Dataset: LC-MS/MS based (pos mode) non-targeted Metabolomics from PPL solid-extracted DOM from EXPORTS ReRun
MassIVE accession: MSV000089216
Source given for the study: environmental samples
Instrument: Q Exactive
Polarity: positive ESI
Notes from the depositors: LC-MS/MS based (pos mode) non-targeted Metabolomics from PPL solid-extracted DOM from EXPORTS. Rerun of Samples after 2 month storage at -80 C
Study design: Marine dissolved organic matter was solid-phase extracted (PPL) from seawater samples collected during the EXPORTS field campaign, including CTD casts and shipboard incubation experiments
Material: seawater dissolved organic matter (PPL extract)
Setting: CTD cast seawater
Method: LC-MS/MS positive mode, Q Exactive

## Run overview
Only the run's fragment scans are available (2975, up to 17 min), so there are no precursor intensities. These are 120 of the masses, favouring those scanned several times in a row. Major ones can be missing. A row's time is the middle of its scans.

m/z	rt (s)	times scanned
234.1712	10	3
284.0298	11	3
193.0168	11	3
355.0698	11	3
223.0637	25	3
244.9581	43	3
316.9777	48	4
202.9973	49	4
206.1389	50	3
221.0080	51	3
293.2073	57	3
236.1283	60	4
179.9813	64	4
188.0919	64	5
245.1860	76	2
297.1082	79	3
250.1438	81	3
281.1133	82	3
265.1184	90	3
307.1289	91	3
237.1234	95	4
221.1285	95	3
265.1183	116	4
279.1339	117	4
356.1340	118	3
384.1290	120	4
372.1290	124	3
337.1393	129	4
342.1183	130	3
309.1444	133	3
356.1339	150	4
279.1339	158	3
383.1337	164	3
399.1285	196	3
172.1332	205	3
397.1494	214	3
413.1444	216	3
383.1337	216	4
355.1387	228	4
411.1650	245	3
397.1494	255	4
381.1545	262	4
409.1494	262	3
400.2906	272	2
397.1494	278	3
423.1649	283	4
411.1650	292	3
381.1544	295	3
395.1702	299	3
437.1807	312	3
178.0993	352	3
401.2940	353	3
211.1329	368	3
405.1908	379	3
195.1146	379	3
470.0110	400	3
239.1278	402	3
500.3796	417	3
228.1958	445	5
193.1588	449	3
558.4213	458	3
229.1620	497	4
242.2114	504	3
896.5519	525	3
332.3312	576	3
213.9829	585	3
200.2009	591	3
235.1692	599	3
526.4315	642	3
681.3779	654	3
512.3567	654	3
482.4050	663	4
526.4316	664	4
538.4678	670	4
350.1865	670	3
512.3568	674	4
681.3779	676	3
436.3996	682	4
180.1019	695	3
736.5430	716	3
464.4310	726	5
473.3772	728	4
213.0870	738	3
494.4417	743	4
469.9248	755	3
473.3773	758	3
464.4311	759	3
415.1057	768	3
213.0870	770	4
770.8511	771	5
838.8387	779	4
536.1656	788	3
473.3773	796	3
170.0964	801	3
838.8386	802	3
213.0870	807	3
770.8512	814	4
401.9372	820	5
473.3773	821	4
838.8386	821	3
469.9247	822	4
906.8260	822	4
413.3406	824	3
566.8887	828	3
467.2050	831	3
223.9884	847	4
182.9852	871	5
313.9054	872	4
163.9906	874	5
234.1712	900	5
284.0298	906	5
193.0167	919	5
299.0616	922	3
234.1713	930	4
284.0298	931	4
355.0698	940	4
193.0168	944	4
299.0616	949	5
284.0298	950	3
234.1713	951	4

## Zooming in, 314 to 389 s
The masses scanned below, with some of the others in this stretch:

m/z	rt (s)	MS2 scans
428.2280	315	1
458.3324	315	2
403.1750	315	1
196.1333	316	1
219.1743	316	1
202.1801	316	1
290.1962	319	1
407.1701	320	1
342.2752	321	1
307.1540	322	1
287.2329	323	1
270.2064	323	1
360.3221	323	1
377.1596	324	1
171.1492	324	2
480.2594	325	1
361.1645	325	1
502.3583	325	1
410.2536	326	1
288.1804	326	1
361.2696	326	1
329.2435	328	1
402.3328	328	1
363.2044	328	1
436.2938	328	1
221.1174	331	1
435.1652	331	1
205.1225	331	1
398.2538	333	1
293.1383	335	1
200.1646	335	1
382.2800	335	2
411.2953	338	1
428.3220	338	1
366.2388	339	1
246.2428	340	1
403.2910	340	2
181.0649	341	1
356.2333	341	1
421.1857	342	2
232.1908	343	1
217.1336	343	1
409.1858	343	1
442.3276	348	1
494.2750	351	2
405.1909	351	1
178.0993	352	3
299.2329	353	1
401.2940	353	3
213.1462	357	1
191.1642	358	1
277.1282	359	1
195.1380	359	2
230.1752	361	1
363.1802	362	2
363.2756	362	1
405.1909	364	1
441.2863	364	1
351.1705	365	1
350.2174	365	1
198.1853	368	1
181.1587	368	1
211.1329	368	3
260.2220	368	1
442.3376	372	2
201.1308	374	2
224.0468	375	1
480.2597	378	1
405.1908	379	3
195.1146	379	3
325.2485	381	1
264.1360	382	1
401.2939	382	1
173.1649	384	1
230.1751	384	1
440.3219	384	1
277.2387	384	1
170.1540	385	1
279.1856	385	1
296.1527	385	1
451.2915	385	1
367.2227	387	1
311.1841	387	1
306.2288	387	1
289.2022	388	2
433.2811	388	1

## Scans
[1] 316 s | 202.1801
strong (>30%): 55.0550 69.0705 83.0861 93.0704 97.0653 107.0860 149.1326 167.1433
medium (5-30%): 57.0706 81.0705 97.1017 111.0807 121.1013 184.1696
The ion is C11H24NO2+. Confidence 1.00.
Peak assignments:
184.1696: C11H22NO+ (H2O lost)
167.1433: C11H19O+ (H2O + NH3 lost)
149.1326: C11H17+ (2 H2O + NH3 lost)
121.1013: C9H13+
111.0807: C7H11O+
107.0860: C8H11+
97.1017: C7H13+
97.0653: C6H9O+
93.0704: C7H9+
83.0861: C6H11+
81.0705: C6H9+
69.0705: C5H9+
57.0706: C4H9+
55.0550: C4H7+

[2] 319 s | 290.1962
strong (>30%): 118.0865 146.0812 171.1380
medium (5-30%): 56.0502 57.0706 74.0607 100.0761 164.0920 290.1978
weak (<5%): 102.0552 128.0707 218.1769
Level 3: related to the [M+H]+ ion of Thr-C8:0, CCCCCCCC(=O)NC(C(=O)O)C(C)O, with +C2H4O (+44.0262 Da). 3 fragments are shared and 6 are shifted. Formula C14H27NO5, [M+H]+. The formula is firmer than the structure.
Peak assignments:
290.1978: precursor
171.1380: C10H19O2+
164.0920: C6H14NO4+
146.0812: C6H12NO3+
128.0707: C6H10NO2+
118.0865: C5H12NO2+
102.0552: C4H8NO2+
100.0761: C5H10NO+
74.0607: C3H8NO+
57.0706: C4H9+
56.0502: C3H6N+

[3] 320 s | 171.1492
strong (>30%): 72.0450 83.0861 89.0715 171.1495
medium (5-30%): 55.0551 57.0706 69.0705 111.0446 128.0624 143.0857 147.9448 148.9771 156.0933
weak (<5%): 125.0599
[M+H]+ of C9H18N2O; best candidate, uncertain: 3-Cyclohexyl-1,1-dimethylurea, CN(C)C(=O)NC1CCCCC1. Confidence 0.54.
Peak assignments:
171.1495: precursor
89.0715: C3H9N2O+ (C6H10 lost)
83.0861: C6H11+ (C3H8N2O lost)
72.0450: C3H6NO+ (C6H13N lost)
69.0705: C5H9+
57.0706: C4H9+
55.0551: C4H7+
Structure candidates for C9H18N2O [M+H]+, most likely first:
3-Cyclohexyl-1,1-dimethylurea, CN(C)C(=O)NC1CCCCC1, p=0.54
other, p=0.46

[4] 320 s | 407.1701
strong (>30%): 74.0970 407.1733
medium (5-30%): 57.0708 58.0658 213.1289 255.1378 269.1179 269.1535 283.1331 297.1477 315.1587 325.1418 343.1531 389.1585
Likely formula C21H26O8 ([M+H]+, ion C21H27O8+). Confidence 0.90.
Peak assignments:
407.1733: precursor
283.1331: C18H19O3+
269.1535: C18H21O2+
269.1179: C17H17O3+
255.1378: C17H19O2+
213.1289: C15H17O+
57.0708: C4H9+

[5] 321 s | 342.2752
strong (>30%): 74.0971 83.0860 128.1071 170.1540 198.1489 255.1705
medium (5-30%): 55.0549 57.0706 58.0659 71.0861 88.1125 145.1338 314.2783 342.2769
Likely formula C18H35N3O3 ([M+H]+, ion C18H36N3O3+). Confidence 0.87.
Peak assignments:
342.2769: precursor
255.1705: C13H23N2O3+ (C5H13N lost)
198.1489: C11H20NO2+
170.1540: C10H20NO+
145.1338: C7H17N2O+
128.1071: C7H14NO+
88.1125: C5H14N+
83.0860: C6H11+
74.0971: C4H12N+
71.0861: C5H11+
58.0659: C3H8N+
57.0706: C4H9+
55.0549: C4H7+

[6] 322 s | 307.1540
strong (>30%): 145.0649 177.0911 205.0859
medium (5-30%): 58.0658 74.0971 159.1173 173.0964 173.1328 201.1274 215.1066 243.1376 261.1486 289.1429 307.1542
Likely formula C17H22O5 ([M+H]+, ion C17H23O5+). Confidence 0.77.
Peak assignments:
307.1542: precursor
261.1486: C16H21O3+ (CH2O2 lost)
215.1066: C14H15O2+ (C3H8O3 lost)
205.0859: C12H13O3+
201.1274: C14H17O+
177.0911: C11H13O2+
173.1328: C13H17+
173.0964: C12H13O+
159.1173: C12H15+
145.0649: C10H9O+

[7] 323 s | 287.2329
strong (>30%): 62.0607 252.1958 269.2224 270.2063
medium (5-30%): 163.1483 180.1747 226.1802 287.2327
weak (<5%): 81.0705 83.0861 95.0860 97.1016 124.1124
Likely formula C15H30N2O3 ([M+H]+, ion C15H31N2O3+). Confidence 0.89.
Peak assignments:
287.2327: precursor
270.2063: C15H28NO3+ (NH3 lost)
269.2224: C15H29N2O2+ (H2O lost)
252.1958: C15H26NO2+ (H2O + NH3 lost)
226.1802: C13H24NO2+ (C2H7NO lost)
180.1747: C12H22N+
163.1483: C12H19+
83.0861: C6H11+
81.0705: C6H9+
62.0607: C2H8NO+
Structure candidates for C15H30N2O3 [M+H]+, most likely first:
NC(=O)CCCCCCCCCCCC(=O)NCCO (in silico), p=0.13
other, p=0.87

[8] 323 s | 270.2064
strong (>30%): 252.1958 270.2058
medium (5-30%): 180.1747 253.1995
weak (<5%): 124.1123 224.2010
Elutes with scan 7, and together they fit one molecule, C15H30N2O3, as [M+H]+ there and [M+H-NH3]+ here. That would make the ion C15H28NO3+.
Peak assignments:
270.2058: precursor
252.1958: C15H26NO2+ (H2O lost)
224.2010: C14H26NO+ (CH2O2 lost)
180.1747: C12H22N+ (C3H6O3 lost)
124.1123: C8H14N+

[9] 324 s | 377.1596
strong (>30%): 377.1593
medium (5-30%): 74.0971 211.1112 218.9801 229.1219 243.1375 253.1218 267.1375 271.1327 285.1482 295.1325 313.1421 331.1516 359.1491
Likely formula C20H24O7 ([M+H]+, ion C20H25O7+). Confidence 0.89.
Peak assignments:
377.1593: precursor
359.1491: C20H23O6+ (H2O lost)
271.1327: C17H19O3+

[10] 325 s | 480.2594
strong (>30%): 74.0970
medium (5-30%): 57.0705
Best ion formula, uncertain: C25H38NO8+. A better scan would help confirm this. Confidence 0.81.
Peak assignments:
74.0970: C4H12N+
57.0705: C4H9+

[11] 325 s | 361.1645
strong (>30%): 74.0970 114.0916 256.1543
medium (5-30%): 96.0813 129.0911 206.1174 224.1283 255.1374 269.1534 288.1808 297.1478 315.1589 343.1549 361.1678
Likely formula C20H24O6 ([M+H]+, ion C20H25O6+). Some main peaks are unassigned, so the spectrum may be mixed.

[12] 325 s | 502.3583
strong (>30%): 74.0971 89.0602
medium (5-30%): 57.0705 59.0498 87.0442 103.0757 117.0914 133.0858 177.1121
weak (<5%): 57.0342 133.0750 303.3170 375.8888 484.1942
Best ion formula, uncertain: C23H52NO10+. Confidence 0.68.
Peak assignments:
177.1121: C8H17O4+
133.0858: C6H13O3+
117.0914: C6H13O2+
103.0757: C5H11O2+
89.0602: C4H9O2+
87.0442: C4H7O2+
59.0498: C3H7O+
57.0705: C4H9+

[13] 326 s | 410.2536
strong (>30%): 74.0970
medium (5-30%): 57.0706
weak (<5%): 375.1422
Fragments with one fitting formula: 74.0970 C4H12N+. Candidate ion formulas, none certain: C22H36NO6+ 0.36. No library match.

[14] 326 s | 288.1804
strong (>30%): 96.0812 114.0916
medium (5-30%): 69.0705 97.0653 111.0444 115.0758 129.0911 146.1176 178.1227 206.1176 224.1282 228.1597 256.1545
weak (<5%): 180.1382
Likely formula C14H25NO5 ([M+H]+, ion C14H26NO5+). Confidence 1.00. Class: Fatty Acyls.
Peak assignments:
256.1545: C13H22NO4+ (CH4O lost)
228.1597: C12H22NO3+ (C2H4O2 lost)
224.1282: C12H18NO3+
206.1176: C12H16NO2+
178.1227: C11H16NO+
146.1176: C7H16NO2+
129.0911: C7H13O2+
115.0758: C6H11O2+
114.0916: C6H12NO+
111.0444: C6H7O2+
97.0653: C6H9O+
96.0812: C6H10N+
69.0705: C5H9+
Structure candidates for C14H25NO5 [M+H]+, most likely first:
COC(=O)CCCCCNC(=O)CCCCCC(=O)O (in silico), p=0.10
COC(=O)CCCCCNC(=O)CCCCC(=O)OC (in silico), p=0.05
other, p=0.85

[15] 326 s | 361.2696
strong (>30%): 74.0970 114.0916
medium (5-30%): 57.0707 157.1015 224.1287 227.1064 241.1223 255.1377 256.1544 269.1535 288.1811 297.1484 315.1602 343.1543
Fragments with one fitting formula: 157.1015 C12H13+, 114.0916 C6H12NO+, 74.0970 C4H12N+. Candidate ion formulas, none certain: C18H37N2O5+ 0.33. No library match.

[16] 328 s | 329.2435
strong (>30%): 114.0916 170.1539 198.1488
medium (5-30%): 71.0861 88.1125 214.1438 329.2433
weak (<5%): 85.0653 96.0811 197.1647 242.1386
Likely formula C17H32N2O4 ([M+H]+, ion C17H33N2O4+). Confidence 1.00. Class: Fatty Acyls.
Peak assignments:
329.2433: precursor
242.1386: C12H20NO4+ (C5H13N lost)
214.1438: C11H20NO3+
198.1488: C11H20NO2+
170.1539: C10H20NO+
114.0916: C6H12NO+
96.0811: C6H10N+
88.1125: C5H14N+
85.0653: C5H9O+
71.0861: C5H11+
Structure candidates for C17H32N2O4 [M+H]+, most likely first:
CCCCCNC(=O)CCCCC(=O)NCCCCCC(=O)O (in silico), p=0.21
other, p=0.79

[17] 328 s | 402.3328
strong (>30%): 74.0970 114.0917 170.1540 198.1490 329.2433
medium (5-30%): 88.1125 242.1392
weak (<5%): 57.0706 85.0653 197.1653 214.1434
Fragments with one fitting formula: 170.1540 C10H20NO+, 114.0917 C6H12NO+, 88.1125 C5H14N+, 74.0970 C4H12N+. Candidate ion formulas, none certain: C21H44N3O4+ 0.12. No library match.

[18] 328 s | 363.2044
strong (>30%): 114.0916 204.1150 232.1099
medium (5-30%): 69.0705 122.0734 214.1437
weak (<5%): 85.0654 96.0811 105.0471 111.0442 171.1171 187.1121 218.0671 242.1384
Fragments with one fitting formula: 114.0916 C6H12NO+, 69.0705 C5H9+. Formula: undetermined. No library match.

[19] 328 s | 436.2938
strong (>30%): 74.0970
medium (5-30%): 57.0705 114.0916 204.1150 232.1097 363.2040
Fragments with one fitting formula: 114.0916 C6H12NO+, 74.0970 C4H12N+, 57.0705 C4H9+. Formula: undetermined. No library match.

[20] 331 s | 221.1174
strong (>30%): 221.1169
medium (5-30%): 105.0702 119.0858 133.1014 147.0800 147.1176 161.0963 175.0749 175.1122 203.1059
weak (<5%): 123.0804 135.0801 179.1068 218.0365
The ion is C13H17O3+. Confidence 1.00.
Peak assignments:
221.1169: precursor
179.1068: C11H15O2+ (C2H2O lost)
175.1122: C12H15O+ (CH2O2 lost)
161.0963: C11H13O+ (C2H4O2 lost)
147.1176: C11H15+ (C2H2O3 lost)
147.0800: C10H11O+ (C3H6O2 lost)
135.0801: C9H11O+ (C4H6O2 lost)
133.1014: C10H13+ (C3H4O3 lost)
123.0804: C8H11O+ (C5H6O2 lost)
119.0858: C9H11+
105.0702: C8H9+
Structure candidates, most likely first:
CC12CCC(=O)C(CCC(=O)O)C1CCC2=O as [M+H-H2O]+, p=0.07
CC(=O)C=CC12OC1(C)C=CC(=O)C2(C)C as [M+H]+, p=0.05
other, p=0.88

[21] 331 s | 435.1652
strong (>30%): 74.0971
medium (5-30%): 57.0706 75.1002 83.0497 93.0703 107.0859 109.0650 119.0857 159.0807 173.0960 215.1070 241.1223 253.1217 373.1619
Fragments with one fitting formula: 159.0807 C11H11O+, 119.0857 C9H11+, 109.0650 C7H9O+, 107.0859 C8H11+, 93.0703 C7H9+, 83.0497 C5H7O+, 74.0971 C4H12N+. Formula: undetermined. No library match.

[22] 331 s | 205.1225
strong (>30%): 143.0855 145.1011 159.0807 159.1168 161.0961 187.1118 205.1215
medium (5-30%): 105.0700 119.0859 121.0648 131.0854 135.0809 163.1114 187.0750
The ion is C13H17O2+. Confidence 1.00.
Peak assignments:
205.1215: precursor
187.1118: C13H15O+ (H2O lost)
163.1114: C11H15O+ (C2H2O lost)
161.0961: C11H13O+ (C2H4O lost)
159.1168: C12H15+ (CH2O2 lost)
159.0807: C11H11O+ (C2H6O lost)
145.1011: C11H13+ (C2H4O2 lost)
143.0855: C11H11+ (C2H6O2 lost)
135.0809: C9H11O+ (C4H6O lost)
131.0854: C10H11+ (C3H6O2 lost)
121.0648: C8H9O+ (C5H8O lost)
119.0859: C9H11+ (C4H6O2 lost)
105.0700: C8H9+

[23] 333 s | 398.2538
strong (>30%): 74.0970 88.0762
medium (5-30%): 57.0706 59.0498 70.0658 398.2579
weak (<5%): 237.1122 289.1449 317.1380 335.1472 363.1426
Candidate ion formulas, none certain: C21H36NO6+ 0.76. Assuming C21H36NO6+: fragments: 59.0498 C3H7O+, 57.0706 C4H9+. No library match.

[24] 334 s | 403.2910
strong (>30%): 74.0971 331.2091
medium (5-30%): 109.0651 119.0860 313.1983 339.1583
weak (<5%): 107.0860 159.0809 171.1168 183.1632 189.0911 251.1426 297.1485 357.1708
Fragments with one fitting formula: 119.0860 C9H11+, 109.0651 C7H9O+, 74.0971 C4H12N+. Formula: undetermined. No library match.

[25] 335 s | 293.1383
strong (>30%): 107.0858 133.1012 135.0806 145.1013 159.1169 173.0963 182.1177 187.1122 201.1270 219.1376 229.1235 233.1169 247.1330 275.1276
Likely formula C16H20O5 ([M+H]+, ion C16H21O5+). Confidence 0.80.
Peak assignments:
247.1330: C15H19O3+ (CH2O2 lost)
229.1235: C15H17O2+ (CH2O2 + H2O lost)
201.1270: C14H17O+ (C2H4O4 lost)
187.1122: C13H15O+
173.0963: C12H13O+
159.1169: C12H15+
145.1013: C11H13+
135.0806: C9H11O+
133.1012: C10H13+
107.0858: C8H11+

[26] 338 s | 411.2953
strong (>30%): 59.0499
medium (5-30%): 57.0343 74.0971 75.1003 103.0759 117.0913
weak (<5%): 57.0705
Likely formula C20H42O8 ([M+H]+, ion C20H43O8+). Confidence 0.70.
Peak assignments:
117.0913: C6H13O2+
103.0759: C5H11O2+
59.0499: C3H7O+
57.0343: C3H5O+

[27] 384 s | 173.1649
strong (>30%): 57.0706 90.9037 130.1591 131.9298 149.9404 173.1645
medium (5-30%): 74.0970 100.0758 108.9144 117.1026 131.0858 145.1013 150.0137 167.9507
The ion is C9H21N2O+.

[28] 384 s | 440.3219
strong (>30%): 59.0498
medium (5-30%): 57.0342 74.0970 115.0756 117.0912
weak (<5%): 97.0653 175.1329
Best ion formula, uncertain: C21H46NO8+. Confidence 0.61.
Peak assignments:
117.0912: C6H13O2+
115.0756: C6H11O2+
59.0498: C3H7O+
57.0342: C3H5O+

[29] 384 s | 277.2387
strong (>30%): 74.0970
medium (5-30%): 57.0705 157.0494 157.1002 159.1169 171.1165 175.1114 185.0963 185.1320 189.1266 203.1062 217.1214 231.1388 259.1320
Fragments with one fitting formula: 74.0970 C4H12N+. Candidate ion formulas, none certain: C16H29N4+ 0.14. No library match.

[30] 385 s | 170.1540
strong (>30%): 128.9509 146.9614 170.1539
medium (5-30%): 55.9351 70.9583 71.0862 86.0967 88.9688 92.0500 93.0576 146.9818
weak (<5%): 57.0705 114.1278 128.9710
Best ion formula, uncertain: C10H20NO+. Possibly formed in the source.

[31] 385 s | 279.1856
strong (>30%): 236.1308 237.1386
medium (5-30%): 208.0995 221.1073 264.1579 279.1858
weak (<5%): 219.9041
Likely formula C19H22N2 ([M+H]+, ion C19H23N2+). Confidence 0.89.
Peak assignments:
279.1858: precursor
237.1386: C16H17N2+ (C3H6 lost)
236.1308: C16H16N2+•
221.1073: C15H13N2+ (C4H10 lost)
208.0995: C14H12N2+•
Structure candidates for C19H22N2 [M+H]+, most likely first:
CCN(c1ccc(-c2cc3ccccc3[nH]2)cc1)C(C)C (in silico), p=0.10
other, p=0.90

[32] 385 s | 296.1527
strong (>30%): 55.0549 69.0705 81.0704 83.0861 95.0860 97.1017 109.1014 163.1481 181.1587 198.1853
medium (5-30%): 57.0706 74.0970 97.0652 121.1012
Fragments with one fitting formula: 121.1012 C9H13+, 109.1014 C8H13+, 97.1017 C7H13+, 97.0652 C6H9O+, 95.0860 C7H11+, 83.0861 C6H11+, 81.0704 C6H9+, 74.0970 C4H12N+, 69.0705 C5H9+. Formula: undetermined. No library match.

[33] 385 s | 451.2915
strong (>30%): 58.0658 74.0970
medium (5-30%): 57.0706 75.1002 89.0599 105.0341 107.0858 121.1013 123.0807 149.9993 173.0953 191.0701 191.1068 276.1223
Fragments with one fitting formula: 123.0807 C8H11O+, 121.1013 C9H13+, 107.0858 C8H11+, 89.0599 C4H9O2+, 74.0970 C4H12N+. Formula: undetermined. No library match.

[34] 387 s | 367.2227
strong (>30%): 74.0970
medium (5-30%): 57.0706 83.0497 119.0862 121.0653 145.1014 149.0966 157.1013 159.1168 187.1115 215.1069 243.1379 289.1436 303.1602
Fragments with one fitting formula: 157.1013 C12H13+, 149.0966 C10H13O+, 145.1014 C11H13+, 121.0653 C8H9O+, 119.0862 C9H11+, 83.0497 C5H7O+, 74.0970 C4H12N+. Candidate ion formulas, none certain: C19H31N2O5+ 0.45. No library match.

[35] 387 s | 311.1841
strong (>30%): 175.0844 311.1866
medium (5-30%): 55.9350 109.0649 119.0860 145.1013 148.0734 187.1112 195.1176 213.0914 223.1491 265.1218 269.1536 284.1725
Fragments with one fitting formula: 145.1013 C11H13+, 119.0860 C9H11+, 109.0649 C7H9O+. Formula: undetermined. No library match.

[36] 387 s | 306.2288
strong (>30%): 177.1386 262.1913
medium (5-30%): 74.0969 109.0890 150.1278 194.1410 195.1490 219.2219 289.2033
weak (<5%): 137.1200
Best ion formula, uncertain: C16H28N5O+. Confidence 0.62.
Peak assignments:
289.2033: C16H25N4O+ (NH3 lost)
262.1913: C15H24N3O+ (CH4N2 lost)
195.1490: C11H19N2O+
194.1410: C9H16N5+
177.1386: C11H17N2+
150.1278: C10H16N+
74.0969: C4H12N+

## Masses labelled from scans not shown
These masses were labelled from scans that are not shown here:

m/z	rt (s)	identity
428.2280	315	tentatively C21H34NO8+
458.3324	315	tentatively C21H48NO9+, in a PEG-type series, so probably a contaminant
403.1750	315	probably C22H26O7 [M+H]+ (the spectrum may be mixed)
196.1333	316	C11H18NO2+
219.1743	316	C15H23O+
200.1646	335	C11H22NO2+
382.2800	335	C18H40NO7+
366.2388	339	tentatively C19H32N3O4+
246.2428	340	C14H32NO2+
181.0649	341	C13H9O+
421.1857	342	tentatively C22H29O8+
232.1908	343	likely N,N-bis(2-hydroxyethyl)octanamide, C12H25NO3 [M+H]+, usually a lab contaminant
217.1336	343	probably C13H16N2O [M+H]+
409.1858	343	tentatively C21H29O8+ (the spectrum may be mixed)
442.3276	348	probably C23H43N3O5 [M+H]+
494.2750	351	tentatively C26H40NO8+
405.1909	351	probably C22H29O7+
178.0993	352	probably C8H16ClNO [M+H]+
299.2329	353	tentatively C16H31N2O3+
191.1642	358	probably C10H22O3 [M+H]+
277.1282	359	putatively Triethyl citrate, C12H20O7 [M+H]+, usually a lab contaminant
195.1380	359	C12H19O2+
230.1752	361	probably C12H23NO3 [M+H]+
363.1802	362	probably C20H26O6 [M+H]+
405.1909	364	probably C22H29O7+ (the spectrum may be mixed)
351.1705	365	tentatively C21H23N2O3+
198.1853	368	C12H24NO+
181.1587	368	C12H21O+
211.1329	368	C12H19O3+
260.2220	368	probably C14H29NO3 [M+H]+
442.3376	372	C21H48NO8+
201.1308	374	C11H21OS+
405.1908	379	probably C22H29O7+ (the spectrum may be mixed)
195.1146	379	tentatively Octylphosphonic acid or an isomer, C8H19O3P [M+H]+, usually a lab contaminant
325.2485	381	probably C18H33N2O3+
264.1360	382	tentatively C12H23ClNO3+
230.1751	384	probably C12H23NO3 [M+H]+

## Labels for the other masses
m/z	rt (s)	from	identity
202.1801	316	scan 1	C11H24NO2+
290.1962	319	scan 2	probably C14H27NO5 [M+H]+
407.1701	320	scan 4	probably C21H26O8 [M+H]+
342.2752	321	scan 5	probably C18H35N3O3 [M+H]+
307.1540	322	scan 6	probably C17H22O5 [M+H]+
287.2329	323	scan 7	probably C15H30N2O3 [M+H]+
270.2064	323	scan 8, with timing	probably [M+H-NH3]+ of the molecule that gives 287.2329 (C15H30N2O3)
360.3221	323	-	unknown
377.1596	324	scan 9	probably C20H24O7 [M+H]+
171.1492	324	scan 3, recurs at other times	tentatively 3-Cyclohexyl-1,1-dimethylurea, C9H18N2O [M+H]+ (perhaps background, or a peak's tail)
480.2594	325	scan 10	tentatively C25H38NO8+
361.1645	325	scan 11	probably C20H24O6 [M+H]+ (the spectrum may be mixed)
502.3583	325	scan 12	tentatively C23H52NO10+, in a PEG-type series, so probably a contaminant
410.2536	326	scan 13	unknown
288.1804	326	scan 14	probably C14H25NO5 [M+H]+
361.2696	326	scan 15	unknown
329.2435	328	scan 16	probably C17H32N2O4 [M+H]+
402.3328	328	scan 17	unknown
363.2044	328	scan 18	unknown
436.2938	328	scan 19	unknown
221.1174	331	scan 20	C13H17O3+
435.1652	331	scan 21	unknown
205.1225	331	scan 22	C13H17O2+
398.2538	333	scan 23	unknown
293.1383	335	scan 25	probably C16H20O5 [M+H]+
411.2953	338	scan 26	probably C20H42O8 [M+H]+
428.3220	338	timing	probably [M+NH4]+ of the molecule that gives 411.2953 (C20H42O8)
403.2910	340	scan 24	unknown
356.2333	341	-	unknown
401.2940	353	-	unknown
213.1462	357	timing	probably [M+Na]+ of the molecule that gives 191.1642 (C10H22O3)
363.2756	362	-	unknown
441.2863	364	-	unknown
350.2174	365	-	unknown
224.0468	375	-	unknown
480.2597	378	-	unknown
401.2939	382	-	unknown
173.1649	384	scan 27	probably C9H21N2O+
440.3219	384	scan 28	tentatively C21H46NO8+
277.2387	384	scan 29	unknown
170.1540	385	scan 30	tentatively C10H20NO+
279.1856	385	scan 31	probably C19H22N2 [M+H]+
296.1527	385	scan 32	unknown
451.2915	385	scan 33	unknown
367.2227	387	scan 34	unknown
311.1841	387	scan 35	unknown
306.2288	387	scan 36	tentatively C16H28N5O+
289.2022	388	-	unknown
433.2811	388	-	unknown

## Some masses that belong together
- At 323 s, 2 masses probably come from one molecule, C15H30N2O3: 287.2329 [M+H]+ and 270.2064 [M+H-NH3]+.
- At 338 s, 2 masses probably come from one molecule, C20H42O8: 411.2953 [M+H]+ and 428.3220 [M+NH4]+.
- At 358 s, 2 masses probably come from one molecule, C10H22O3: 191.1642 [M+H]+ and 213.1462 [M+Na]+.